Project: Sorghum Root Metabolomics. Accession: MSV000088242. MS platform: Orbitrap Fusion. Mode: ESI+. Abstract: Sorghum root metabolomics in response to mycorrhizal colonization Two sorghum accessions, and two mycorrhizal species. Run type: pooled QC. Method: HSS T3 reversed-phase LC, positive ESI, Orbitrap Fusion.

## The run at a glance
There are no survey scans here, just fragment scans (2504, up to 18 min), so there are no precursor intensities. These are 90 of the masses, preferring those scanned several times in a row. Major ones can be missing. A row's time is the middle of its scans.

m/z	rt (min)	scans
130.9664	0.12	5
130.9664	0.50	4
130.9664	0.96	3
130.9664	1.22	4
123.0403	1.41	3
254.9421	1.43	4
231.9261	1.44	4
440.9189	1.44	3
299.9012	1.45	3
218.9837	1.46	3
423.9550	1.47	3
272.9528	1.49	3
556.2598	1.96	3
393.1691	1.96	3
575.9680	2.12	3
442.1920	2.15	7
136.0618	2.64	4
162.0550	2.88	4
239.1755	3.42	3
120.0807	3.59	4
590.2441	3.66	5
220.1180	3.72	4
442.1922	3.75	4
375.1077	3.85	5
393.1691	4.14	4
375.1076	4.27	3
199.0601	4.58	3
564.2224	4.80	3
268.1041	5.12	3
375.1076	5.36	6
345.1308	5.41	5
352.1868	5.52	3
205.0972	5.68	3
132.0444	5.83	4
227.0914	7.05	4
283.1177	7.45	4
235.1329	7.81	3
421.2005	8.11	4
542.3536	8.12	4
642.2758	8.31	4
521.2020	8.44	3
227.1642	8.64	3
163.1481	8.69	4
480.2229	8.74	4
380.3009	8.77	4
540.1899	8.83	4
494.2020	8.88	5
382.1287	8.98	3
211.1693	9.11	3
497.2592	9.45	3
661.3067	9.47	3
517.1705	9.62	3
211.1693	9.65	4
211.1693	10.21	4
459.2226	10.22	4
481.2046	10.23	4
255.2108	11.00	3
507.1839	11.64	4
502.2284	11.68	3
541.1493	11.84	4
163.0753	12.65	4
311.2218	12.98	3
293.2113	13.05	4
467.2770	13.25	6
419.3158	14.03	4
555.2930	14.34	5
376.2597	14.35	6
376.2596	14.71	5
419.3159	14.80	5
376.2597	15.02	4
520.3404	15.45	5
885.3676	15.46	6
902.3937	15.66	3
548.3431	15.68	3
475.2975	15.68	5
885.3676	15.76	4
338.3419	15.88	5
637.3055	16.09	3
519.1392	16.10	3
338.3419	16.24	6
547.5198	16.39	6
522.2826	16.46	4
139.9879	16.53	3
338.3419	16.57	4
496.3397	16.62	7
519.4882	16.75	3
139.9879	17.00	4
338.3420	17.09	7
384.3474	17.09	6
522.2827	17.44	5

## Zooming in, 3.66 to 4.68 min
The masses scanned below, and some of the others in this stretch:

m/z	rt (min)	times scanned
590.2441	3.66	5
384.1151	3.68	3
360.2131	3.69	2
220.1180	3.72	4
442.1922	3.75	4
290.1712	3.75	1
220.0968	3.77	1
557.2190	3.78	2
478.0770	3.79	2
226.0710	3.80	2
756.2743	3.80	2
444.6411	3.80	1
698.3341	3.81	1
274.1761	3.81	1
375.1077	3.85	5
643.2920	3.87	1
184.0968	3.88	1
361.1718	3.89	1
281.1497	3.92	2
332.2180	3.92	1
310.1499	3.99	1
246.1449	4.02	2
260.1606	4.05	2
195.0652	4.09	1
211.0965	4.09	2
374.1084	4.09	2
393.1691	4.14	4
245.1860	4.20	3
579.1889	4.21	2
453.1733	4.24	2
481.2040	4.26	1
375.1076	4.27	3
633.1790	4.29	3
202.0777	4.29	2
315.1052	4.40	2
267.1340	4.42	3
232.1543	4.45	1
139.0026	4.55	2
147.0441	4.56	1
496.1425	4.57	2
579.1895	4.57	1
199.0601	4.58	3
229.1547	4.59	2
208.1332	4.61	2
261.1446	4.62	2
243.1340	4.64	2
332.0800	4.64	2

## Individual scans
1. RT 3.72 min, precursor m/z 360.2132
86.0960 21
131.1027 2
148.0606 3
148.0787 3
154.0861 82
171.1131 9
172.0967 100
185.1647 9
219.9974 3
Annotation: Tentative composition C16H30N3O6+.
Annotated peaks:
- m/z 86.0960 C5H12N+
- m/z 154.0861 C8H12NO2+
- m/z 171.1131 C8H15N2O2+
- m/z 172.0967 C8H14NO3+
- m/z 185.1647 C10H21N2O+

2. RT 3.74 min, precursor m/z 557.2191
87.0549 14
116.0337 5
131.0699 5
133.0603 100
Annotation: Ranked ion formulas (unconfirmed): C21H37N2O15+ 0.86. If right, neutral C21H36N2O15, [M+H]+. Under C21H37N2O15+: peaks explained: 133.0603 C4H9N2O3+, 131.0699 C6H11O3+, 116.0337 C4H6NO3+, 87.0549 C3H7N2O+.

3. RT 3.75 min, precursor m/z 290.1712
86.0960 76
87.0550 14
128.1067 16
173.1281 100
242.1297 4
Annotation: C12H24N3O5+; most likely C12H23N3O5 as [M+H]+. No structure assigned.
Annotated peaks:
- m/z 86.0960 C5H12N+
- m/z 87.0550 C3H7N2O+
- m/z 128.1067 C7H14NO+
- m/z 173.1281 C8H17N2O2+
Ranked candidates for C12H23N3O5 [M+H]+:
- 10% COC(=O)CNC(=O)C(CC(C)C)NC(=O)C(N)CO (in silico)
- 10% Ser-Leu-Ala, CC(C)CC(NC(=O)C(N)CO)C(=O)NC(C)C(=O)O
- 6% Leu-Ser-Ala, CC(C)CC(N)C(=O)NC(CO)C(=O)NC(C)C(=O)O
- 4% Ser-Ile-Ala, CCC(C)C(NC(=O)C(N)CO)C(=O)NC(C)C(=O)O
- 70% not listed

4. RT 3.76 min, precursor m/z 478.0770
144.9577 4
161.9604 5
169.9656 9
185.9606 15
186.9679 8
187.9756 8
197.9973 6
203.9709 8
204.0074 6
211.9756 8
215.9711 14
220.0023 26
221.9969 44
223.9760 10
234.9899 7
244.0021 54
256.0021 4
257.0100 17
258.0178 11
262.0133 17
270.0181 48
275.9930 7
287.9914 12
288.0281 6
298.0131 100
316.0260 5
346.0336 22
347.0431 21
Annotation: Probably not a sample metabolite as such: iron adduct ion, FeC17H26O12+.

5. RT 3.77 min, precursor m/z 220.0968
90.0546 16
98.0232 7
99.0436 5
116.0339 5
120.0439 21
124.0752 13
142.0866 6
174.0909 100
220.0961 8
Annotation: Ion formula C12H14NO3+; adduct and structure open.
Annotated peaks:
- m/z 90.0546 C3H8NO2+
- m/z 98.0232 C4H4NO2+
- m/z 99.0436 C5H7O2+
- m/z 116.0339 C4H6NO3+
- m/z 120.0439 C7H6NO+
- m/z 124.0752 C7H10NO+
- m/z 174.0909 C11H12NO+
- m/z 220.0961 C12H14NO3+ precursor

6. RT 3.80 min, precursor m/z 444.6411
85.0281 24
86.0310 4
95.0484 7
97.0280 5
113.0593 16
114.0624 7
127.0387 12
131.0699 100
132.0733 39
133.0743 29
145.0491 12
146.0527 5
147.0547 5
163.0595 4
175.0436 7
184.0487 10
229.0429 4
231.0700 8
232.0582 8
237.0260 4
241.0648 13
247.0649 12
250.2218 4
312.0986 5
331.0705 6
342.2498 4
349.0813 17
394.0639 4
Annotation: Small ions: 145.0491 C6H9O4+, 131.0699 C6H11O3+, 127.0387 C6H7O3+, 113.0593 C6H9O2+, 95.0484 C6H7O+, 85.0281 C4H5O2+.

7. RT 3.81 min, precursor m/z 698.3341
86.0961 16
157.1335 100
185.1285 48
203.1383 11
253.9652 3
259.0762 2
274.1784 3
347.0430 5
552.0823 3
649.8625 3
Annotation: Small ions: 157.1335 C8H17N2O+, 86.0961 C5H12N+. Possible markers: 86.0961 (leucine or isoleucine immonium).

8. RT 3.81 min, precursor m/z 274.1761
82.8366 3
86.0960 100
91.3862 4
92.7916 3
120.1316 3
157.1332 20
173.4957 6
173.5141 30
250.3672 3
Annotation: C12H24N3O4+; most likely C12H23N3O4 as [M+H]+. No structure assigned.
Annotated peaks:
- m/z 86.0960 C5H12N+
- m/z 157.1332 C8H17N2O+
Ranked candidates for C12H23N3O4 [M+H]+:
- 37% Ala-Leu-Ala, CC(C)CC(NC(=O)C(C)N)C(=O)NC(C)C(=O)O
- 17% Leu-Ala-Ala, CC(C)CC(N)C(=O)NC(C)C(=O)NC(C)C(=O)O
- 9% Ala-Ile-Ala, CCC(C)C(NC(=O)C(C)N)C(=O)NC(C)C(=O)O
- 4% Ile-Ala-Ala, CCC(C)C(N)C(=O)NC(C)C(=O)NC(C)C(=O)O
- 33% not listed

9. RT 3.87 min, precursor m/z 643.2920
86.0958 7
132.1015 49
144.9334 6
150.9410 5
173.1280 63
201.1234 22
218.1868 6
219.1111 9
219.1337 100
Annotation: Small ions: 173.1280 C8H17N2O2+, 132.1015 C6H14NO2+, 86.0958 C5H12N+.

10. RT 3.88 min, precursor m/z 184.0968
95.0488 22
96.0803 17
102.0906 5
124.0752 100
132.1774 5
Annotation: Ion formula C9H14NO3+; adduct and structure open. Possibly formed in the source.
Annotated peaks:
- m/z 95.0488 C6H7O+
- m/z 96.0803 C6H10N+
- m/z 102.0906 C5H12NO+
- m/z 124.0752 C7H10NO+

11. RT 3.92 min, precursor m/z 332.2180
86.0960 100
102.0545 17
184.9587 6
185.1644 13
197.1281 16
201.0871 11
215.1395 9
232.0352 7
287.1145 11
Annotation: C15H30N3O5+; most likely C15H29N3O5 as [M+H]+. No structure assigned.
Annotated peaks:
- m/z 86.0960 C5H12N+
- m/z 102.0545 C4H8NO2+
- m/z 185.1644 C10H21N2O+
- m/z 197.1281 C10H17N2O2+
- m/z 201.0871 C8H13N2O4+
Ranked candidates for C15H29N3O5 [M+H]+:
- 9% Leu-Val-Thr, CC(C)CC(N)C(=O)NC(C(=O)NC(C(=O)O)C(C)O)C(C)C
- 5% Val-Leu-Thr, CC(C)CC(NC(=O)C(N)C(C)C)C(=O)NC(C(=O)O)C(C)O
- 4% Ile-Val-Thr, CCC(C)C(N)C(=O)NC(C(=O)NC(C(=O)O)C(C)O)C(C)C
- 82% not listed

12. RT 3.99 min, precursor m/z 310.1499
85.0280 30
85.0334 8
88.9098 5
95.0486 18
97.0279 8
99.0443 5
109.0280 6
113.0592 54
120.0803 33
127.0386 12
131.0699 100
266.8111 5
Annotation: Ion formula C12H24NO8+; adduct and structure open.
Annotated peaks:
- m/z 85.0280 C4H5O2+
- m/z 95.0486 C6H7O+
- m/z 97.0279 C5H5O2+
- m/z 99.0443 C5H7O2+
- m/z 109.0280 C6H5O2+
- m/z 113.0592 C6H9O2+
- m/z 127.0386 C6H7O3+
- m/z 131.0699 C6H11O3+

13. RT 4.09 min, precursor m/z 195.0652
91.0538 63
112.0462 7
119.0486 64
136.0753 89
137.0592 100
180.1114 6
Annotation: Ion formula C10H11O4+; adduct and structure open.
Annotated peaks:
- m/z 91.0538 C7H7+
- m/z 119.0486 C8H7O+
- m/z 137.0592 C8H9O2+

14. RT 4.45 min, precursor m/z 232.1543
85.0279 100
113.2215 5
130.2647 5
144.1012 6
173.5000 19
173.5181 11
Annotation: Ion formula C11H22NO4+; adduct and structure open. Class: Fatty Acyls.
Annotated peaks:
- m/z 85.0279 C4H5O2+
- m/z 144.1012 C7H14NO2+

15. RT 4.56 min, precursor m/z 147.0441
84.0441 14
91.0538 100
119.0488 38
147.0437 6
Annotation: Ion formula C9H7O2+; adduct and structure open.
Annotated peaks:
- m/z 91.0538 C7H7+
- m/z 119.0488 C8H7O+
- m/z 147.0437 C9H7O2+ precursor

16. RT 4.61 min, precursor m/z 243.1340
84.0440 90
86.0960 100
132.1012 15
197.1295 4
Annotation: Ion formula C11H19N2O4+; adduct and structure open. Class: Carboxylic acids and derivatives.
Annotated peaks:
- m/z 84.0440 C4H6NO+
- m/z 86.0960 C5H12N+
- m/z 132.1012 C6H14NO2+

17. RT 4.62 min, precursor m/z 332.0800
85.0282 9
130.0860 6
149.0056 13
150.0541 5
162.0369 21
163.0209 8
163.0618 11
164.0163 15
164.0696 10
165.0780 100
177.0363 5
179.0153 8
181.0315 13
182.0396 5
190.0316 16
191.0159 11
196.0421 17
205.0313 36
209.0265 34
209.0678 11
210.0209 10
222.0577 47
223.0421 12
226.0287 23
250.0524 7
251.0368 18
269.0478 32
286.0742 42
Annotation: C13H18NO7S+; most likely C13H17NO7S as [M+H]+. No structure assigned.
Annotated peaks:
- m/z 85.0282 C4H5O2+
- m/z 130.0860 C6H12NO2+
- m/z 149.0056 C8H5OS+
- m/z 150.0541 C8H8NO2+
- m/z 162.0369 C9H8NS+
- m/z 163.0209 C9H7OS+
- m/z 163.0618 C9H9NO2+•
- m/z 164.0163 C8H6NOS+
- m/z 164.0696 C9H10NO2+
- m/z 165.0780 C9H11NO2+•
- m/z 177.0363 C10H9OS+
- m/z 179.0153 C9H7O2S+
- m/z 181.0315 C9H9O2S+
- m/z 190.0316 C10H8NOS+
- m/z 191.0159 C10H7O2S+
- m/z 196.0421 C9H10NO2S+
- m/z 205.0313 C11H9O2S+
- m/z 209.0265 C10H9O3S+
- m/z 209.0678 C10H11NO4+•
- m/z 210.0209 C9H8NO3S+
- m/z 222.0577 C11H12NO2S+
- m/z 223.0421 C11H11O3S+
- m/z 226.0287 C10H10O4S+•
- m/z 250.0524 C12H12NO3S+
- m/z 251.0368 C12H11O4S+
- m/z 269.0478 C12H13O5S+
- m/z 286.0742 C12H16NO5S+
Ranked candidates for C13H17NO7S [M+H]+:
- 12% COc1cc(CC(N)C(=O)O)cc(SCC(O)C(=O)O)c1O (in silico)
- 6% COc1c(O)cc(CC(N)C(=O)O)cc1SCC(O)C(=O)O (in silico)
- 82% not listed

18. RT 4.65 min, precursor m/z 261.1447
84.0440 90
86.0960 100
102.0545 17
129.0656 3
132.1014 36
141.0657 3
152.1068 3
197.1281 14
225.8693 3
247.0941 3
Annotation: C11H21N2O5+; most likely C11H20N2O5 as [M+H]+. No structure assigned. Class: Carboxylic acids and derivatives.
Annotated peaks:
- m/z 84.0440 C4H6NO+
- m/z 86.0960 C5H12N+
- m/z 102.0545 C4H8NO2+
- m/z 132.1014 C6H14NO2+
- m/z 197.1281 C10H17N2O2+
Ranked candidates for C11H20N2O5 [M+H]+:
- 50% Glu-Leu, CC(C)CC(NC(=O)C(N)CCC(=O)O)C(=O)O
- 4% glutamylisoleucine, CCC(C)C(NC(=O)C(N)CCC(=O)O)C(=O)O
- 46% not listed

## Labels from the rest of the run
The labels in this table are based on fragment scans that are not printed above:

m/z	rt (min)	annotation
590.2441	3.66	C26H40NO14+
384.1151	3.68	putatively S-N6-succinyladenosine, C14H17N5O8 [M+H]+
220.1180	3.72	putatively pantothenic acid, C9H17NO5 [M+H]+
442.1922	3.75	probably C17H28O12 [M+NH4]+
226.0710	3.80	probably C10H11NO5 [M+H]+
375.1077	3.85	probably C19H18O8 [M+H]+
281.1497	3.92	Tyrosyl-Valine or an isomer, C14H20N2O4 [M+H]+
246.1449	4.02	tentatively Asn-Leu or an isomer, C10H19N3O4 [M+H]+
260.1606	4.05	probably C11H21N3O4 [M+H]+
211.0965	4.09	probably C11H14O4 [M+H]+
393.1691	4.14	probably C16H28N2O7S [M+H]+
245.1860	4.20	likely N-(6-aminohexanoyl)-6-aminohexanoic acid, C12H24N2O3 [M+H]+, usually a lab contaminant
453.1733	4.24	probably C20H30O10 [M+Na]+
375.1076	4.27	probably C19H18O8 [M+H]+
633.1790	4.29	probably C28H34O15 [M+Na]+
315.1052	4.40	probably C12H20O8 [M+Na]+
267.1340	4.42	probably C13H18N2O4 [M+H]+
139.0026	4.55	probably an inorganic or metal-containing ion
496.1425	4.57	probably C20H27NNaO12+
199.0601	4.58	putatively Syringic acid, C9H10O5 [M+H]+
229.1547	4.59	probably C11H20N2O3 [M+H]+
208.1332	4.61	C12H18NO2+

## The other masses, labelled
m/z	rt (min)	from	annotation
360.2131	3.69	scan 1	tentatively C16H30N3O6+
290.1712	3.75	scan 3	probably C12H23N3O5 [M+H]+
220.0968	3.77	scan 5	C12H14NO3+
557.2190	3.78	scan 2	unlabelled
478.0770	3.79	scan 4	probably an iron adduct ion
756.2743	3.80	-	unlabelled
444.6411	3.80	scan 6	unlabelled
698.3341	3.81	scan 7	unlabelled
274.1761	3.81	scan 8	probably C12H23N3O4 [M+H]+
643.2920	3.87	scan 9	unlabelled
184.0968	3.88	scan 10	C9H14NO3+
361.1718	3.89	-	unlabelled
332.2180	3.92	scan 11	probably C15H29N3O5 [M+H]+
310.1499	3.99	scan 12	C12H24NO8+
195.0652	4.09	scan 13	C10H11O4+
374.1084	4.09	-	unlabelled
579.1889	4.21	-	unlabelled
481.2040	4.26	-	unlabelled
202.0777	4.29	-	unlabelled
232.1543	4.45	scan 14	C11H22NO4+
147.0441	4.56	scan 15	C9H7O2+
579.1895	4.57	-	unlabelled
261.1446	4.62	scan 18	probably C11H20N2O5 [M+H]+
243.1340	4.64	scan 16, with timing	probably [M+H-H2O]+ of the molecule that gives 261.1446 (C11H20N2O5)
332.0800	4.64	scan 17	probably C13H17NO7S [M+H]+

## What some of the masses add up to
- At 4.62 min, 2 masses probably come from one molecule, C11H20N2O5: 261.1446 [M+H]+ and 243.1340 [M+H-H2O]+.